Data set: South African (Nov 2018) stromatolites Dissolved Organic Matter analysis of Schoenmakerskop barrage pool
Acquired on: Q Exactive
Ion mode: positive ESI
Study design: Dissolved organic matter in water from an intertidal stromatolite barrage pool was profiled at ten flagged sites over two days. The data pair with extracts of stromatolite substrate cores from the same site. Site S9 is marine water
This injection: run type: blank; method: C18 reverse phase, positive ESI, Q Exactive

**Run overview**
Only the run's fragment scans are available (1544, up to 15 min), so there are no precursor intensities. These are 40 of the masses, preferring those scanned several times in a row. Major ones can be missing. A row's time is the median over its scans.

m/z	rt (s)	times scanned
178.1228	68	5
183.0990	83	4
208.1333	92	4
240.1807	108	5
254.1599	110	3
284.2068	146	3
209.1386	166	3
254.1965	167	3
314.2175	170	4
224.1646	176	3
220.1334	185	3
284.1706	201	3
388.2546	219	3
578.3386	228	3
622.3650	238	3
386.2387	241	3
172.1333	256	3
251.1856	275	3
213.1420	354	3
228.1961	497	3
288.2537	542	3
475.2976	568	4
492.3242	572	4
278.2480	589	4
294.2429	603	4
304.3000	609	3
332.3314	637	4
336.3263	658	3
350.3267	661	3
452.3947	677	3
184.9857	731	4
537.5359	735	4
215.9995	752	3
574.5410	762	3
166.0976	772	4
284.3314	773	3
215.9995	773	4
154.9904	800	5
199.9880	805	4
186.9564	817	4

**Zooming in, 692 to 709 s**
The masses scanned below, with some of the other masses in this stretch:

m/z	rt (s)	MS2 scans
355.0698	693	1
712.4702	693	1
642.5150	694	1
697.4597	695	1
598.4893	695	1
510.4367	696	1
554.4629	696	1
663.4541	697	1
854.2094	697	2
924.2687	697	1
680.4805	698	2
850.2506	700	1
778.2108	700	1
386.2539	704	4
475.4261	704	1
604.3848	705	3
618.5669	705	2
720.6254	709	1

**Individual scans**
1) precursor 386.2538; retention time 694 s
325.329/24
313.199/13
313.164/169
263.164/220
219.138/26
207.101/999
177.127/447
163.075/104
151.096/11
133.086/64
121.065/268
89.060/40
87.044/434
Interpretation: Likely Cc1cc(CCC(=O)OCCOCCOCCO)cc(C(C)(C)C)c1O (C20H32O6, [M+NH4]+). Likely class: Benzene and substituted derivatives.
Structure candidates for C20H32O6 [M+NH4]+, most likely first: Cc1cc(CCC(=O)OCCOCCOCCO)cc(C(C)(C)C)c1O 0.80 | something else 0.20
Peak formulas, by exact mass: 313.164 = C16H25O6+ (loss of C4H11N) | 207.101 = C12H15O3+ | 177.127 = C12H17O+ | 163.075 = C10H11O2+ | 133.086 = C6H13O3+ | 121.065 = C8H9O+ | 89.060 = C4H9O2+ | 87.044 = C4H7O2+

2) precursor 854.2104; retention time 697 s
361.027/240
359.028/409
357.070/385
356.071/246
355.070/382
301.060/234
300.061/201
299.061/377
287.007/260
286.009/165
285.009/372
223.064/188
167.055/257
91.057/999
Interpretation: Reads as siloxane background ion. This scan alone may not settle the call.

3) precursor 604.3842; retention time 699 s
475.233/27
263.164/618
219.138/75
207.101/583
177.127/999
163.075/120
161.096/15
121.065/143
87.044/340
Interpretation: Likely Cc1cc(CCC(=O)OCCOCCOCCOC(=O)CCc2cc(C)c(O)c(C(C)(C)C)c2)cc(C(C)(C)C)c1O (C34H50O8, [M+NH4]+). Likely class: Benzene and substituted derivatives.
Structure candidates for C34H50O8 [M+NH4]+, most likely first: Cc1cc(CCC(=O)OCCOCCOCCOC(=O)CCc2cc(C)c(O)c(C(C)(C)C)c2)cc(C(C)(C)C)c1O 0.85 | something else 0.15
Peak formulas, by exact mass: 263.164 = C16H23O3+ | 219.138 = C14H19O2+ | 207.101 = C12H15O3+ | 177.127 = C12H17O+ | 163.075 = C10H11O2+ | 121.065 = C8H9O+ | 87.044 = C4H7O2+

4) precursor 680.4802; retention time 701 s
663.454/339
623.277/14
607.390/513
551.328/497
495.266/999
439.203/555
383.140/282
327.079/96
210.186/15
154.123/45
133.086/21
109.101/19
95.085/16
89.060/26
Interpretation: Likely Tris(2,4-di-tert-butylphenyl)phosphate, CC(C)(C)c1ccc(OP(=O)(Oc2ccc(C(C)(C)C)cc2C(C)(C)C)Oc2ccc(C(C)(C)C)cc2C(C)(C)C)c(C(C)(C)C)c1 (C42H63O4P, [M+NH4]+). Likely class: Organic phosphoric acids and derivatives.
Structure candidates for C42H63O4P [M+NH4]+, most likely first: Tris(2,4-di-tert-butylphenyl)phosphate, CC(C)(C)c1ccc(OP(=O)(Oc2ccc(C(C)(C)C)cc2C(C)(C)C)Oc2ccc(C(C)(C)C)cc2C(C)(C)C)c(C(C)(C)C)c1 0.84 | something else 0.16
Peak formulas, by exact mass: 663.454 = C42H64O4P+ (loss of NH3) | 607.390 = C38H56O4P+ (loss of C4H11N) | 551.328 = C34H48O4P+ | 495.266 = C30H40O4P+ | 439.203 = C26H32O4P+ | 383.140 = C22H24O4P+ | 327.079 = C18H16O4P+ | 154.123 = C9H16NO+

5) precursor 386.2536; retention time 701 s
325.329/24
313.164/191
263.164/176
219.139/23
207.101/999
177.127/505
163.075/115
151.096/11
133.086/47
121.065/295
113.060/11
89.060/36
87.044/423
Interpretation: Likely Cc1cc(CCC(=O)OCCOCCOCCO)cc(C(C)(C)C)c1O (C20H32O6, [M+NH4]+). Likely class: Benzene and substituted derivatives.
Structure candidates for C20H32O6 [M+NH4]+, most likely first: Cc1cc(CCC(=O)OCCOCCOCCO)cc(C(C)(C)C)c1O 0.80 | something else 0.20
Peak formulas, by exact mass: 313.164 = C16H25O6+ (loss of C4H11N) | 207.101 = C12H15O3+ | 177.127 = C12H17O+ | 163.075 = C10H11O2+ | 133.086 = C6H13O3+ | 121.065 = C8H9O+ | 87.044 = C4H7O2+

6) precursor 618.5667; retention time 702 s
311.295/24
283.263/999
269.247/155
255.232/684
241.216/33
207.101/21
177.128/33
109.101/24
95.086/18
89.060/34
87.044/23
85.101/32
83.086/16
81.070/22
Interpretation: Likely formula C36H72O6 ([M+NH4]+, ion C36H76NO6+). This scan alone may not settle the call.
Structure candidates for C36H72O6 [M+NH4]+, most likely first: 2-[2-[2-(2-dodecoxyethoxy)ethoxy]ethoxy]ethyl hexadecanoate, CCCCCCCCCCCCCCCC(=O)OCCOCCOCCOCCOCCCCCCCCCCCC 0.19 | CCCCCCCCCCCCCCCCCCCCCCCCCCCC(=O)OCCOCCOCCOCCO (in silico) 0.07 | something else 0.74
Peak formulas, by exact mass: 283.263 = C18H35O2+ | 269.247 = C17H33O2+ | 255.232 = C16H31O2+

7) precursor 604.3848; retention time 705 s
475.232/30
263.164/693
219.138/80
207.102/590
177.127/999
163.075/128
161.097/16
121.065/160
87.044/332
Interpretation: Likely Cc1cc(CCC(=O)OCCOCCOCCOC(=O)CCc2cc(C)c(O)c(C(C)(C)C)c2)cc(C(C)(C)C)c1O (C34H50O8, [M+NH4]+). Likely class: Benzene and substituted derivatives.
Structure candidates for C34H50O8 [M+NH4]+, most likely first: Cc1cc(CCC(=O)OCCOCCOCCOC(=O)CCc2cc(C)c(O)c(C(C)(C)C)c2)cc(C(C)(C)C)c1O 0.85 | something else 0.15
Peak formulas, by exact mass: 263.164 = C16H23O3+ | 219.138 = C14H19O2+ | 207.102 = C12H15O3+ | 177.127 = C12H17O+ | 163.075 = C10H11O2+ | 121.065 = C8H9O+ | 87.044 = C4H7O2+

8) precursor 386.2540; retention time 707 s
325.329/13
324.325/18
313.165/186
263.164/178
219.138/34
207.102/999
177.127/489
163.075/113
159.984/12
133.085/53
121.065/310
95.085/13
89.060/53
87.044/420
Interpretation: Likely Cc1cc(CCC(=O)OCCOCCOCCO)cc(C(C)(C)C)c1O (C20H32O6, [M+NH4]+). Likely class: Benzene and substituted derivatives.
Structure candidates for C20H32O6 [M+NH4]+, most likely first: Cc1cc(CCC(=O)OCCOCCOCCO)cc(C(C)(C)C)c1O 0.80 | something else 0.20
Peak formulas, by exact mass: 313.165 = C16H25O6+ (loss of C4H11N) | 207.102 = C12H15O3+ | 177.127 = C12H17O+ | 163.075 = C10H11O2+ | 133.085 = C6H13O3+ | 121.065 = C8H9O+ | 89.060 = C4H9O2+ | 87.044 = C4H7O2+

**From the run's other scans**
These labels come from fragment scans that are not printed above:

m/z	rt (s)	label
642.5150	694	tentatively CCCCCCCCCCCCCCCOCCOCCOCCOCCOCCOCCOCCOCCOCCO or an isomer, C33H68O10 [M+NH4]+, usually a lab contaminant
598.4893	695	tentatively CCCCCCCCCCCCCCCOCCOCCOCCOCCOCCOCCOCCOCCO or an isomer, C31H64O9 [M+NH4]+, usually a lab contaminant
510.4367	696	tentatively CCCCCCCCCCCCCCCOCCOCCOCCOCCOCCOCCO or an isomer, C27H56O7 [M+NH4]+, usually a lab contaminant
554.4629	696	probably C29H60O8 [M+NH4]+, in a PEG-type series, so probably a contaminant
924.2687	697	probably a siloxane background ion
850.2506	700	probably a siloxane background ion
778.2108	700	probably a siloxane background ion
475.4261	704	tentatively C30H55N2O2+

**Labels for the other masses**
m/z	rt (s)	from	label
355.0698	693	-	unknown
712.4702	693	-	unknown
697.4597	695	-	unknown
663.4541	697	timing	probably [M+H]+ of the molecule that gives 680.4805 (likely Tris(2,4-di-tert-butylphenyl)phosphate), usually a lab contaminant
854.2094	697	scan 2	probably a siloxane background ion
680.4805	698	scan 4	likely Tris(2,4-di-tert-butylphenyl)phosphate, C42H63O4P [M+NH4]+, usually a lab contaminant
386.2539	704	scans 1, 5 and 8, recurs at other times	likely Cc1cc(CCC(=O)OCCOCCOCCO)cc(C(C)(C)C)c1O, C20H32O6 [M+NH4]+, usually a lab contaminant (perhaps background, or a peak's tail)
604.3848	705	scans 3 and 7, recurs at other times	likely Cc1cc(CCC(=O)OCCOCCOCCOC(=O)CCc2cc(C)c(O)c(C(C)(C)C)c2)cc(C(C)(C)C)c1O, C34H50O8 [M+NH4]+, usually a lab contaminant (perhaps background, or a peak's tail)
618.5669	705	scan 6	probably C36H72O6 [M+NH4]+
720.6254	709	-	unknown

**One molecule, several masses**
- At 698 s, 2 masses probably come from one molecule, likely Tris(2,4-di-tert-butylphenyl)phosphate (C42H63O4P), usually a lab contaminant: 680.4805 [M+NH4]+ and 663.4541 [M+H]+.